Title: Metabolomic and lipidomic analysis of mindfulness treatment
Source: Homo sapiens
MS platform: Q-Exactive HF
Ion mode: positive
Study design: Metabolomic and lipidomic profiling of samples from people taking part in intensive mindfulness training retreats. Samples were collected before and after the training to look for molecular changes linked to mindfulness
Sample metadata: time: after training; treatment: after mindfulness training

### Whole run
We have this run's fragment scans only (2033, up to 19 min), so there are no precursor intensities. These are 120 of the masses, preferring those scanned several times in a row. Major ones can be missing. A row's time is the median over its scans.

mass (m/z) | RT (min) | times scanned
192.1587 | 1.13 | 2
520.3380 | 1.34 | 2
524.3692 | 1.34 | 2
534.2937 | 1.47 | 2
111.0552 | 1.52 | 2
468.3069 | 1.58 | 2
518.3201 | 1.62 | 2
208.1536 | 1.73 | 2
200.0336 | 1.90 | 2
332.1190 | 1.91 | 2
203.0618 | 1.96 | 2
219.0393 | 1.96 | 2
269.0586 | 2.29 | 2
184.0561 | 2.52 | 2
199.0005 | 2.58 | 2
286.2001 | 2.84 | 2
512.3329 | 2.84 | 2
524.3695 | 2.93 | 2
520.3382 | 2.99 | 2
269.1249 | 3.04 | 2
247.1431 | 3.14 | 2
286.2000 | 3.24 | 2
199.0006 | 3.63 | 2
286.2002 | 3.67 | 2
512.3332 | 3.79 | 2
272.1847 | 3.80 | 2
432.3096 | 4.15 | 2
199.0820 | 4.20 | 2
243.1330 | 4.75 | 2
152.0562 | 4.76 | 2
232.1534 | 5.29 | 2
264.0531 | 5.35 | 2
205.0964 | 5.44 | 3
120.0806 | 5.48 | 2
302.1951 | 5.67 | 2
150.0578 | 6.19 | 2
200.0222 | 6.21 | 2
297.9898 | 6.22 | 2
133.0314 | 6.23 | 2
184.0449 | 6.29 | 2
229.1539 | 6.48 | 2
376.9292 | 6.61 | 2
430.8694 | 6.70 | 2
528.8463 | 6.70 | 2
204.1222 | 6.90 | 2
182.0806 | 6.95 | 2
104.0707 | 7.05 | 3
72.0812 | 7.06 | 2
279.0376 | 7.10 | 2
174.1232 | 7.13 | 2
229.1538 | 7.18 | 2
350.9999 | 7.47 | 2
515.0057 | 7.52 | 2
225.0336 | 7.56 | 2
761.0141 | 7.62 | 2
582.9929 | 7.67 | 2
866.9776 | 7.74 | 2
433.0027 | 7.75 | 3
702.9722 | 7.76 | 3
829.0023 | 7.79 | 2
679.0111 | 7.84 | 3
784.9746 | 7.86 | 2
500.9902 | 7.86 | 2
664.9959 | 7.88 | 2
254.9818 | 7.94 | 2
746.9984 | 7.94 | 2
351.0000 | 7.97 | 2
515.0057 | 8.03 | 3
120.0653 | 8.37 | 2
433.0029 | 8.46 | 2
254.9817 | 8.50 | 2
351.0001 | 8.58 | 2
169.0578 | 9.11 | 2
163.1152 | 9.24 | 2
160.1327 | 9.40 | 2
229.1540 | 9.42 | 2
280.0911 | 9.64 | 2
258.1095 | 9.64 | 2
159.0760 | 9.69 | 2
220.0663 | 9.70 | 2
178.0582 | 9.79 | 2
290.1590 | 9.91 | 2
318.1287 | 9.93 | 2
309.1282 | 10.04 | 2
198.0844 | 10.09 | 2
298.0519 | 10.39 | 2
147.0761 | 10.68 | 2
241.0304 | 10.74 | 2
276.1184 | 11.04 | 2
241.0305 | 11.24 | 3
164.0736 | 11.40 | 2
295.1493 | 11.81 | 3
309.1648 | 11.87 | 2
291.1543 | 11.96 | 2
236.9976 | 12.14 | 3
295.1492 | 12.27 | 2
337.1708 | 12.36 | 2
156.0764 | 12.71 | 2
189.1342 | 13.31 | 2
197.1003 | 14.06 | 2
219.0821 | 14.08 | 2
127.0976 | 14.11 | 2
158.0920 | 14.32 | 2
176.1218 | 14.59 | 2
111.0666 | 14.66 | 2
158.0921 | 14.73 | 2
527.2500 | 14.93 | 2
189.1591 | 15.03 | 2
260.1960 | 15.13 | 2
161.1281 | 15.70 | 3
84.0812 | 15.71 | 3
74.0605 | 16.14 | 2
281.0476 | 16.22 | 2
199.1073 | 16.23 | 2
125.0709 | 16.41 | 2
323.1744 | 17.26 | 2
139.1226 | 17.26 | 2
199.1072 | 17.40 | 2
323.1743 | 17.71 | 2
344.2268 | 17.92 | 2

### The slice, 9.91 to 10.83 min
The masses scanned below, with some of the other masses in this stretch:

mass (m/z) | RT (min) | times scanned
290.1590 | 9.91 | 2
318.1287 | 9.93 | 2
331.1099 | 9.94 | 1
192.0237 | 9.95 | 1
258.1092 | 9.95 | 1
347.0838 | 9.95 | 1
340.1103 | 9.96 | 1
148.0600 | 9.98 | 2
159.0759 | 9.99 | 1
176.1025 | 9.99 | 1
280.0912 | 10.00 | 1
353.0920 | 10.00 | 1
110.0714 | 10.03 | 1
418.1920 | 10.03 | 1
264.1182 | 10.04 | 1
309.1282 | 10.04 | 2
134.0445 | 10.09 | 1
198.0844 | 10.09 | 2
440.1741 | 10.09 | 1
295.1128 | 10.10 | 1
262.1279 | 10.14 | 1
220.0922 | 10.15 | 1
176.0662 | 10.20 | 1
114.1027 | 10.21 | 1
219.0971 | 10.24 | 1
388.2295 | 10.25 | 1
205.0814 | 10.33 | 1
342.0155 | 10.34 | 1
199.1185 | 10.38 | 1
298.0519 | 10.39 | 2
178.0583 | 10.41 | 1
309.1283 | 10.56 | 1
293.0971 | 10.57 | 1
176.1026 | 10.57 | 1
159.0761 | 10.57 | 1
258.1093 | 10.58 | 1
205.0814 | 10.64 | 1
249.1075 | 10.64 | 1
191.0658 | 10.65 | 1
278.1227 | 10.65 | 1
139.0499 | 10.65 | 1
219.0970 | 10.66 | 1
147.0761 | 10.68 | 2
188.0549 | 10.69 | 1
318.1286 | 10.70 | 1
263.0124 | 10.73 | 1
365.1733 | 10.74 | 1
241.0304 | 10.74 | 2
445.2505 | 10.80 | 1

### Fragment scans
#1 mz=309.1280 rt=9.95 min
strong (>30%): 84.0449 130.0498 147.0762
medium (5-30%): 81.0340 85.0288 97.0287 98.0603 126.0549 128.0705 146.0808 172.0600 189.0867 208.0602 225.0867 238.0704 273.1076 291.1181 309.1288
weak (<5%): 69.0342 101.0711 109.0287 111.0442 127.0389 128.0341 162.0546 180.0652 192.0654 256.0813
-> Ion C11H21N2O8+, likely [M+H]+ of C11H20N2O8; structure open. Confidence 0.98. Class: Carboxylic acids and derivatives.
Chance of each structure for C11H20N2O8 [M+H]+:
0.12 NC(=O)CCC(NCC1(O)OCC(O)C(O)C1O)C(=O)O
0.10 NC(=O)CCC(NCC(=O)C(O)C(O)C(O)CO)C(=O)O
0.09 NC(=O)CCC(NC(C=O)C(O)C(O)C(O)CO)C(=O)O (in silico)
0.05 NC(=O)CCC(NC1OC(CO)C(O)C(O)C1O)C(=O)O
0.64 other
Fragment ions:
309.1288 C11H21N2O8+ precursor
291.1181 C11H19N2O7+ (H2O lost)
273.1076 C11H17N2O6+ (2 H2O lost)
238.0704 C11H12NO5+
225.0867 C10H13N2O4+
208.0602 C10H10NO4+
189.0867 C7H13N2O4+
172.0600 C7H10NO4+
147.0762 C5H11N2O3+
146.0808 C6H12NO3+
130.0498 C5H8NO3+
128.0705 C6H10NO2+
126.0549 C6H8NO2+
101.0711 C4H9N2O+
98.0603 C5H8NO+
97.0287 C5H5O2+
85.0288 C4H5O2+
84.0449 C4H6NO+
81.0340 C5H5O+

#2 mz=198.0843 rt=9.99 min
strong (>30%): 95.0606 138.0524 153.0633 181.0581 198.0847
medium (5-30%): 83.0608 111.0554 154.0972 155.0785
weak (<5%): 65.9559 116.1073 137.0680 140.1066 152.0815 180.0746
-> Level 3: C6H13N3O3 | [M+Na]+ | Citrulline or isomer | NC(=O)NCCCC(N)C(=O)O.
Fragment ions:
198.0847 C6H13N3NaO3+ precursor
181.0581 C6H10N2NaO3+ (NH3 lost)
155.0785 C5H12N2NaO2+ (HNCO lost)
153.0633 C5H10N2NaO2+ (CH3NO lost)
138.0524 C5H9NNaO2+ (CH4N2O lost)
137.0680 C5H10N2NaO+ (CH3NO2 lost)

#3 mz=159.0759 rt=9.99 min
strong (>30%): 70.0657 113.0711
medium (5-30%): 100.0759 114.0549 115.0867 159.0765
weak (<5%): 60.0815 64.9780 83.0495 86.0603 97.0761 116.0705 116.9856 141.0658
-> The ion is C6H11N2O3+. Confidence 1.00.
Fragment ions:
159.0765 C6H11N2O3+ precursor
115.0867 C5H11N2O+ (CO2 lost)
114.0549 C5H8NO2+ (CH3NO lost)
113.0711 C5H9N2O+ (CH2O2 lost)
100.0759 C5H10NO+ (CHNO2 lost)
86.0603 C4H8NO+ (C2H3NO2 lost)
83.0495 C5H7O+ (CH4N2O2 lost)
70.0657 C4H8N+ (C2H3NO3 lost)

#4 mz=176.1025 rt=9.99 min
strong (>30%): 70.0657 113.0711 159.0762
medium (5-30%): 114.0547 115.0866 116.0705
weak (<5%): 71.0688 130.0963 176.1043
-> [M+H]+ of Citrulline (C6H13N3O3); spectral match. C(N)(CCCNC(N)=O)C(=O)O.
Fragment ions:
176.1043 C6H14N3O3+ precursor
159.0762 C6H11N2O3+ (NH3 lost)
116.0705 C5H10NO2+ from *CCCC(N)C(=O)O
115.0866 C5H11N2O+ (CH3NO2 lost)
114.0547 C5H8NO2+ (CH6N2O lost)
113.0711 C5H9N2O+ (CH5NO2 lost)
70.0657 C4H8N+

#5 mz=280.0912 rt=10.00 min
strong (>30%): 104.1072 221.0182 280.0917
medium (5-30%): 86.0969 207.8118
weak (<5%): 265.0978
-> Best structure, with high confidence: Glycero-3-phosphocholine, C[N+](C)(C)CCOP(=O)([O-])OCC(O)CO (C8H20NO6P, [M+Na]+). Confidence 0.98.
Chance of each structure for C8H20NO6P [M+Na]+:
0.98 Glycero-3-phosphocholine, C[N+](C)(C)CCOP(=O)([O-])OCC(O)CO
0.02 other
Fragment ions:
280.0917 C8H20NNaO6P+ precursor
221.0182 C5H11NaO6P+ from *CCOP(=O)([O-])OCC(O)CO
104.1072 C5H14NO+ choline
86.0969 C5H12N+

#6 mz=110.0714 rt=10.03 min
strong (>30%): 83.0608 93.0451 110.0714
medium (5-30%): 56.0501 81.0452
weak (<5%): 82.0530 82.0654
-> The ion is C5H8N3+. Confidence 1.00.
Fragment ions:
110.0714 C5H8N3+ precursor
93.0451 C5H5N2+ (NH3 lost)
83.0608 C4H7N2+ (HCN lost)
81.0452 C4H5N2+ (CH3N lost)
56.0501 C3H6N+ (C2H2N2 lost)

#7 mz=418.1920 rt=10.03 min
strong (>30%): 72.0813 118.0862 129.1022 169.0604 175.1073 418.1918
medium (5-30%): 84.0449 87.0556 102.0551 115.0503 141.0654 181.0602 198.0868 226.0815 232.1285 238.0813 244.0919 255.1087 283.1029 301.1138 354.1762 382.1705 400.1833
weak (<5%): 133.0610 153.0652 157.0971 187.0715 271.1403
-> Ion C16H28N5O8+, likely [M+H]+ of C16H27N5O8; structure open. Confidence 1.00. Class: Polypeptides.
Chance of each structure for C16H27N5O8 [M+H]+:
0.21 CC(C)C(NC(=O)CNC(=O)CNC(=O)CNC(=O)C(N)CCC(=O)O)C(=O)O (in silico)
0.79 other
Fragment ions:
418.1918 C16H28N5O8+ precursor
400.1833 C16H26N5O7+ (H2O lost)
354.1762 C15H24N5O5+ (CH2O2 + H2O lost)
301.1138 C11H17N4O6+
283.1029 C11H15N4O5+
244.0919 C9H14N3O5+
232.1285 C9H18N3O4+
226.0815 C9H12N3O4+
198.0868 C8H12N3O3+
181.0602 C8H9N2O3+
175.1073 C7H15N2O3+
169.0604 C7H9N2O3+
141.0654 C6H9N2O2+
129.1022 C6H13N2O+
118.0862 C5H12NO2+
115.0503 C4H7N2O2+
102.0551 C4H8NO2+
87.0556 C3H7N2O+
84.0449 C4H6NO+
72.0813 C4H10N+

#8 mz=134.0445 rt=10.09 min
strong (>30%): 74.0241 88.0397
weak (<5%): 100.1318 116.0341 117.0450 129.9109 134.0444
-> Best structure, with high confidence: Aspartic acid, NC(CC(=O)O)C(=O)O (C4H7NO4, [M+H]+). Confidence 0.97.
Chance of each structure for C4H7NO4 [M+H]+:
0.97 Aspartic acid, NC(CC(=O)O)C(=O)O
0.03 other
Fragment ions:
134.0444 C4H8NO4+ precursor
88.0397 C3H6NO2+ (CH2O2 lost)
74.0241 C2H4NO2+ (C2H4O2 lost)

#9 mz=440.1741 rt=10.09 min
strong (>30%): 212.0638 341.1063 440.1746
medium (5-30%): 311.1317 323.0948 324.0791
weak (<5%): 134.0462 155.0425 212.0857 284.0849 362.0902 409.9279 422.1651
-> Comes out with scan 7, and together they fit one molecule, C16H27N5O8, as [M+H]+ there and [M+Na]+ here. That would make the ion C16H27N5NaO8+.
Chance of each structure for C16H27N5O8 [M+Na]+:
0.11 CC(C)C(NC(=O)CNC(=O)C(CC(N)=O)NC(=O)CCC(N)C(=O)O)C(=O)O (in silico)
0.89 other
Fragment ions:
440.1746 C16H27N5NaO8+ precursor
422.1651 C16H25N5NaO7+ (H2O lost)
341.1063 C11H18N4NaO7+ (C5H9NO lost)
324.0791 C11H15N3NaO7+
311.1317 C11H20N4NaO5+
212.0638 C6H11N3NaO4+
155.0425 C4H8N2NaO3+

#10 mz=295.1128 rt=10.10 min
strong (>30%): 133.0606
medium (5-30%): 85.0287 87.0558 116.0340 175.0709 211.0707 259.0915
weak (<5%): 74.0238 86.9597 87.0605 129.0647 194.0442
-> Ion C10H19N2O8+, likely [M+H]+ of C10H18N2O8; structure open. Confidence 0.99.
Chance of each structure for C10H18N2O8 [M+H]+:
0.28 NC(=O)CC(NC1OC(CO)C(O)C(O)C1O)C(=O)O
0.22 NC(CC(=O)NC1OC(CO)C(O)C(O)C1O)C(=O)O
0.05 NC(=O)CC(NC1(CO)OC(CO)C(O)C1O)C(=O)O
0.45 other
Fragment ions:
259.0915 C10H15N2O6+ (2 H2O lost)
211.0707 C9H11N2O4+
194.0442 C9H8NO4+
175.0709 C6H11N2O4+
133.0606 C4H9N2O3+
116.0340 C4H6NO3+
87.0558 C3H7N2O+
85.0287 C4H5O2+
74.0238 C2H4NO2+

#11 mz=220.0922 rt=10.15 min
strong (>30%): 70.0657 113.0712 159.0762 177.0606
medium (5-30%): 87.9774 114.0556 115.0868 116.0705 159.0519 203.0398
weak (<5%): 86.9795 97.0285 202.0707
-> Ion C7H14N3O5+, likely [M+H]+ of C7H13N3O5; structure open. Confidence 0.97.
Fragment ions:
159.0762 C6H11N2O3+ (CH3NO2 lost)
116.0705 C5H10NO2+
115.0868 C5H11N2O+
114.0556 C5H8NO2+
113.0712 C5H9N2O+
70.0657 C4H8N+

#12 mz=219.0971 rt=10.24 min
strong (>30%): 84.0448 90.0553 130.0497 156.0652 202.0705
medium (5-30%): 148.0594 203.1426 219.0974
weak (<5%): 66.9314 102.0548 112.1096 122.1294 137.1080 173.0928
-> Level 2: Gamma-Glutamylalanine | C8H14N2O5 | [M+H]+ | CC(NC(=O)CCC(N)C(=O)O)C(=O)O No standard was run, so an isomer is possible.
Fragment ions:
219.0974 C8H15N2O5+ precursor
202.0705 C8H12NO5+ (NH3 lost)
173.0928 C7H13N2O3+ (CH2O2 lost)
156.0652 C7H10NO3+ (CH5NO2 lost)
130.0497 C5H8NO3+ (C3H7NO2 lost)
102.0548 C4H8NO2+ from *CCC(N)C(=O)O
90.0553 C3H8NO2+
84.0448 C4H6NO+

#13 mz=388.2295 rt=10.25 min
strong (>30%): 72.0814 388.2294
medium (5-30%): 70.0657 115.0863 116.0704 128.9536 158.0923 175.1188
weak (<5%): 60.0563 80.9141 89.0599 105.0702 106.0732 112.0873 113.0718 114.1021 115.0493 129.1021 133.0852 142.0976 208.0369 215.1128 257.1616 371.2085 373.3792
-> Ion C15H30N7O5+, likely [M+H]+ of C15H29N7O5; structure open. Confidence 0.98. Class: Polypeptides.
Fragment ions:
388.2294 C15H30N7O5+ precursor
175.1188 C6H15N4O2+
158.0923 C6H12N3O2+
129.1021 C6H13N2O+
116.0704 C5H10NO2+
115.0863 C5H11N2O+
105.0702 C8H9+
89.0599 C4H9O2+
72.0814 C4H10N+
70.0657 C4H8N+

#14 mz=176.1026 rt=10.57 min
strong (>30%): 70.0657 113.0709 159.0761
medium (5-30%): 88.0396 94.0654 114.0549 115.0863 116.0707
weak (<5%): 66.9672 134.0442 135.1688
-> Putatively Citrulline (C6H13N3O3, [M+H]+): NC(=O)NCCCC(N)C(=O)O Isomers are not excluded.
Fragment ions:
159.0761 C6H11N2O3+ (NH3 lost)
116.0707 C5H10NO2+ from *CCCC(N)C(=O)O
115.0863 C5H11N2O+ (CH3NO2 lost)
114.0549 C5H8NO2+ (CH6N2O lost)
113.0709 C5H9N2O+ (CH5NO2 lost)
70.0657 C4H8N+

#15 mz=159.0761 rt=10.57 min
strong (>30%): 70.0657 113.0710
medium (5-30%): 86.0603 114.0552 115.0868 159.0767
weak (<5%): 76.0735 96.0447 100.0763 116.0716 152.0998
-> Elutes with scan 14, and the two masses fit one molecule, C6H13N3O3, as [M+H]+ there and [M+H-NH3]+ here. That would make the ion C6H11N2O3+.
Fragment ions:
159.0767 C6H11N2O3+ precursor
115.0868 C5H11N2O+ (CO2 lost)
114.0552 C5H8NO2+ (CH3NO lost)
113.0710 C5H9N2O+ (CH2O2 lost)
86.0603 C4H8NO+ (C2H3NO2 lost)
70.0657 C4H8N+ (C2H3NO3 lost)

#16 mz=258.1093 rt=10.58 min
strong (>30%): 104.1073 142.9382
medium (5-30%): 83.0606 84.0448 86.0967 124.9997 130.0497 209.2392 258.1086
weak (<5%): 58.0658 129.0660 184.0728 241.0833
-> The ion is C8H21NO6P+. Confidence 0.98.
Fragment ions:
258.1086 C8H21NO6P+ precursor
184.0728 C5H15NO4P+ (C3H6O2 lost)
130.0497 C5H8NO3+
124.9997 C2H6O4P+
104.1073 C5H14NO+
86.0967 C5H12N+
84.0448 C4H6NO+
58.0658 C3H8N+

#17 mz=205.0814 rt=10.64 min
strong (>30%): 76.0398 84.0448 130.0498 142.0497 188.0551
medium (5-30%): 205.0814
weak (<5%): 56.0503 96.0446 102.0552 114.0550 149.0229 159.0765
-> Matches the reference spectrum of Glutamylglycine. Formula C7H12N2O5, ion [M+H]+, structure NC(CCC(=O)NCC(=O)O)C(=O)O. Regioisomers cannot be ruled out by MS2.
Fragment ions:
205.0814 C7H13N2O5+ precursor
188.0551 C7H10NO5+ (NH3 lost)
159.0765 C6H11N2O3+ (CH2O2 lost)
142.0497 C6H8NO3+ (CH5NO2 lost)
130.0498 C5H8NO3+ (C2H5NO2 lost)
114.0550 C5H8NO2+ (C2H5NO3 lost)
102.0552 C4H8NO2+ from *CCC(N)C(=O)O
96.0446 C5H6NO+
84.0448 C4H6NO+
76.0398 C2H6NO2+
56.0503 C3H6N+

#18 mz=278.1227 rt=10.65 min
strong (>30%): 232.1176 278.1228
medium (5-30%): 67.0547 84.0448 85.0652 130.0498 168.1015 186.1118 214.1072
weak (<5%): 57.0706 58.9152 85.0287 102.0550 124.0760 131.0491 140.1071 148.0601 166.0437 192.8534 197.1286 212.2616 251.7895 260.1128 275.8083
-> Ion C11H20NO7+, likely [M+H]+ of C11H19NO7; structure open. Confidence 0.99. Class: Carboxylic acids and derivatives.
Fragment ions:
278.1228 C11H20NO7+ precursor
232.1176 C10H18NO5+ (CH2O2 lost)
214.1072 C10H16NO4+ (CH2O2 + H2O lost)
186.1118 C9H16NO3+ (C2H4O4 lost)
168.1015 C9H14NO2+
148.0601 C5H10NO4+
130.0498 C5H8NO3+
102.0550 C4H8NO2+
85.0652 C5H9O+
85.0287 C4H5O2+
84.0448 C4H6NO+
67.0547 C5H7+

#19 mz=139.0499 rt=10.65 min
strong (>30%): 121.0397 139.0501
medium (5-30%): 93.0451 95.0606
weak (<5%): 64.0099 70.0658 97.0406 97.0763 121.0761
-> [M+H]+, C6H6N2O2, C(=Cc1cnc[nH]1)C(=O)O, Urocanic acid [level 2] Isomers are not excluded.
Fragment ions:
139.0501 C6H7N2O2+ precursor
121.0397 C6H5N2O+ (H2O lost)
97.0406 C4H5N2O+ (C2H2O lost)
95.0606 C5H7N2+ (CO2 lost)
93.0451 C5H5N2+ (CH2O2 lost)

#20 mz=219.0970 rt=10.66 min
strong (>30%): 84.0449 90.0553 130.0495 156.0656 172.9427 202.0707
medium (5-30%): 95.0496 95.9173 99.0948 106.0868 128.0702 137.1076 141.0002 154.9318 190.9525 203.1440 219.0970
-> Formula C8H14N2O5, ion [M+H]+. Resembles Gamma-Glutamylalanine (CC(NC(=O)CCC(N)C(=O)O)C(=O)O) but not peak for peak; possibly an isomer.
Fragment ions:
219.0970 C8H15N2O5+ precursor
202.0707 C8H12NO5+ (NH3 lost)
156.0656 C7H10NO3+ (CH5NO2 lost)
130.0495 C5H8NO3+ (C3H7NO2 lost)
128.0702 C6H10NO2+ (C2H5NO3 lost)
90.0553 C3H8NO2+
84.0449 C4H6NO+

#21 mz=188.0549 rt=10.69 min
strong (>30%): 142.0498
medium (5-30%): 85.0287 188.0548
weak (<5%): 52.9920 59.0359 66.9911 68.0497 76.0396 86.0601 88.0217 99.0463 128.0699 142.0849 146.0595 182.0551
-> Appears at about the same time as scan 17, and together they fit one molecule, C7H12N2O5, as [M+H]+ there and [M+H-NH3]+ here. The ion is then C7H10NO5+.
Fragment ions:
188.0548 C7H10NO5+ precursor
142.0498 C6H8NO3+ (CH2O2 lost)
85.0287 C4H5O2+

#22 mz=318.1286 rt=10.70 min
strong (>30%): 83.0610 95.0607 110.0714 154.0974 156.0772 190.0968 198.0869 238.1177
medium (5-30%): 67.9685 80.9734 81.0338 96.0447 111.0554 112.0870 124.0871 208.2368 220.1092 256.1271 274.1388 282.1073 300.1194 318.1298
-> Ion C12H20N3O7+, likely [M+H]+ of C12H19N3O7; structure open. Confidence 0.94.
Chance of each structure for C12H19N3O7 [M+H]+:
0.10 <small>D</small>-Fructose-<small>L</small>-histidine, O=C(O)C(Cc1cnc[nH]1)NCC(=O)C(O)C(O)C(O)CO
0.10 N-(1-Deoxy-1-fructosyl)histidine, O=C(O)C(Cc1c[nH]cn1)NCC1(O)OC(CO)C(O)C1O
0.05 O=C(O)C(Cc1cnc[nH]1)NCC1(O)OCC(O)C(O)C1O
0.75 other
Fragment ions:
318.1298 C12H20N3O7+ precursor
300.1194 C12H18N3O6+ (H2O lost)
274.1388 C11H20N3O5+ (CO2 lost)
220.1092 C11H14N3O2+
198.0869 C8H12N3O3+
190.0968 C10H12N3O+
156.0772 C6H10N3O2+
154.0974 C7H12N3O+
124.0871 C6H10N3+
112.0870 C5H10N3+
111.0554 C5H7N2O+
110.0714 C5H8N3+
96.0447 C5H6NO+
95.0607 C5H7N2+
83.0610 C4H7N2+
81.0338 C5H5O+

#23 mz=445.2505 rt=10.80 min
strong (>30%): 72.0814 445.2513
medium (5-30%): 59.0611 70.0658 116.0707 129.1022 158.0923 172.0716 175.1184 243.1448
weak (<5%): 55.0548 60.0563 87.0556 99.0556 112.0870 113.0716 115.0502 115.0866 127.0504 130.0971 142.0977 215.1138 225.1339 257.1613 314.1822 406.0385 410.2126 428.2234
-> Ion C17H33N8O6+, likely [M+H]+ of C17H32N8O6; structure open. Confidence 0.92.
Fragment ions:
445.2513 C17H33N8O6+ precursor
314.1822 C13H24N5O4+
243.1448 C10H19N4O3+
215.1138 C8H15N4O3+
175.1184 C6H15N4O2+
172.0716 C6H10N3O3+
158.0923 C6H12N3O2+
142.0977 C6H12N3O+
129.1022 C6H13N2O+
116.0707 C5H10NO2+
115.0866 C5H11N2O+
115.0502 C4H7N2O2+
112.0870 C5H10N3+
87.0556 C3H7N2O+
72.0814 C4H10N+
70.0658 C4H8N+
59.0611 C2H7N2+

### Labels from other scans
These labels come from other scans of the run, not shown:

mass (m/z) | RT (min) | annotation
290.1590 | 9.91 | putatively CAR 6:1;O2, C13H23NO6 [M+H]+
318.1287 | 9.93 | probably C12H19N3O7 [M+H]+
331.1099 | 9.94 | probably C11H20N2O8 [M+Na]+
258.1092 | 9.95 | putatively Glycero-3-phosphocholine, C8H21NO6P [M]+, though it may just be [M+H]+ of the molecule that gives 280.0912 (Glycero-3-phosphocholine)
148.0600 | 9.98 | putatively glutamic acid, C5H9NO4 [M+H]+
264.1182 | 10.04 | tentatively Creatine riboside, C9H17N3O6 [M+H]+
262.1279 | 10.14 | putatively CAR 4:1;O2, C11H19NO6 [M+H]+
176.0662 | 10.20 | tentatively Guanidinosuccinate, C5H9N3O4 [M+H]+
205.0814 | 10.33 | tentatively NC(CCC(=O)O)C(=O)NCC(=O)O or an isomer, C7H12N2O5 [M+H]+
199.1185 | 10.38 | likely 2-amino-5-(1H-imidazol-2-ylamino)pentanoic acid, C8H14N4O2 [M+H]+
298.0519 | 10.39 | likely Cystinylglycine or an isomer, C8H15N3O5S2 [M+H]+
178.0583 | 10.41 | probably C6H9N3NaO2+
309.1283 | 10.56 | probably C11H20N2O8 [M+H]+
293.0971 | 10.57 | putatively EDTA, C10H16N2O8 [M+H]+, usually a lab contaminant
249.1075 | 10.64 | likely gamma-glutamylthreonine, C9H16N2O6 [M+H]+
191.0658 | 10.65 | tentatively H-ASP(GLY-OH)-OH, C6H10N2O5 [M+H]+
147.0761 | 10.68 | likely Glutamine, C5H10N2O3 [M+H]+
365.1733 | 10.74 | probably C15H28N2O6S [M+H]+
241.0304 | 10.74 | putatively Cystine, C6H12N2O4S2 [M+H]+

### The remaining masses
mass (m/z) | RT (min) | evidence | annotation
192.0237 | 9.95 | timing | probably [M+2Na-H]+ of the molecule that gives 148.0600 (putatively glutamic acid)
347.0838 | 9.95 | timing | probably [M+K]+ of the molecule that gives 331.1099 (C11H20N2O8)
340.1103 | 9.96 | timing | probably [M+Na]+ of the molecule that gives 318.1287 (C12H19N3O7)
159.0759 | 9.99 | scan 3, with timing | probably [M+H-NH3]+ of the molecule that gives 176.1025 (putatively Citrulline)
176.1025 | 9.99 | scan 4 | putatively Citrulline, C6H13N3O3 [M+H]+
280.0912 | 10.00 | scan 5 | Glycero-3-phosphocholine, C8H20NO6P [M+Na]+
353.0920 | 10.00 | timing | probably [M+2Na-H]+ of the molecule that gives 309.1282 (C11H20N2O8)
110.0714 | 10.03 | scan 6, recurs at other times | C5H8N3+ (perhaps background, or a peak's tail)
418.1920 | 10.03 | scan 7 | probably C16H27N5O8 [M+H]+
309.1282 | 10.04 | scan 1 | probably C11H20N2O8 [M+H]+
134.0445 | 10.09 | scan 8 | Aspartic acid, C4H7NO4 [M+H]+
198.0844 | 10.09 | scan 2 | tentatively Citrulline or an isomer, C6H13N3O3 [M+Na]+
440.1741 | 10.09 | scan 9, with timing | probably [M+Na]+ of the molecule that gives 418.1920 (C16H27N5O8)
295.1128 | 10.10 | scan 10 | probably C10H18N2O8 [M+H]+
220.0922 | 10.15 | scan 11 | probably C7H13N3O5 [M+H]+
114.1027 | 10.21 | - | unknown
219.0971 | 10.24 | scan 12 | putatively Gamma-Glutamylalanine, C8H14N2O5 [M+H]+
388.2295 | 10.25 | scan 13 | probably C15H29N7O5 [M+H]+
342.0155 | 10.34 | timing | probably [M+2Na-H]+ of the molecule that gives 298.0519 (likely Cystinylglycine or an isomer)
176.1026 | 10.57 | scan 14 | putatively Citrulline, C6H13N3O3 [M+H]+
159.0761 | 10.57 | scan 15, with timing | probably [M+H-NH3]+ of the molecule that gives 176.1026 (putatively Citrulline)
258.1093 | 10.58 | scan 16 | C8H21NO6P+
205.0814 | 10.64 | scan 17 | putatively Glutamylglycine, C7H12N2O5 [M+H]+
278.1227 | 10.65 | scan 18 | probably C11H19NO7 [M+H]+
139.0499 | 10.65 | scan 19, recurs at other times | putatively Urocanic acid, C6H6N2O2 [M+H]+ (perhaps background, or a peak's tail)
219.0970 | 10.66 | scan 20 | tentatively Gamma-Glutamylalanine or an isomer, C8H14N2O5 [M+H]+
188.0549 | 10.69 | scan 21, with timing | probably [M+H-NH3]+ of the molecule that gives 205.0814 (putatively Glutamylglycine)
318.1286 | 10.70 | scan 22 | probably C12H19N3O7 [M+H]+
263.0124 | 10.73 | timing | probably [M+Na]+ of the molecule that gives 241.0304 (putatively Cystine)
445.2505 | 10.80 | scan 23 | probably C17H32N8O6 [M+H]+

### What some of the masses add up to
- At 9.93 min, 2 masses probably come from one molecule, C12H19N3O7: 318.1287 [M+H]+ and 340.1103 [M+Na]+.
- At 9.94 min, 2 masses probably come from one molecule, C11H20N2O8: 331.1099 [M+Na]+ and 347.0838 [M+K]+.
- At 9.98 min, 2 masses probably come from one molecule, putatively glutamic acid (C5H9NO4): 148.0600 [M+H]+ and 192.0237 [M+2Na-H]+.
- At 9.99 min, 2 masses probably come from one molecule, putatively Citrulline (C6H13N3O3): 176.1025 [M+H]+ and 159.0759 [M+H-NH3]+.
- At 10.03 min, 2 masses probably come from one molecule, C16H27N5O8: 418.1920 [M+H]+ and 440.1741 [M+Na]+.
- At 10.04 min, 2 masses probably come from one molecule, C11H20N2O8: 309.1282 [M+H]+ and 353.0920 [M+2Na-H]+.
- At 10.39 min, 2 masses probably come from one molecule, likely Cystinylglycine or an isomer (C8H15N3O5S2): 298.0519 [M+H]+ and 342.0155 [M+2Na-H]+.
- At 10.57 min, 2 masses probably come from one molecule, putatively Citrulline (C6H13N3O3): 176.1026 [M+H]+ and 159.0761 [M+H-NH3]+.
- At 10.64 min, 2 masses probably come from one molecule, putatively Glutamylglycine (C7H12N2O5): 205.0814 [M+H]+ and 188.0549 [M+H-NH3]+.
- At 10.74 min, 2 masses probably come from one molecule, putatively Cystine (C6H12N2O4S2): 241.0304 [M+H]+ and 263.0124 [M+Na]+.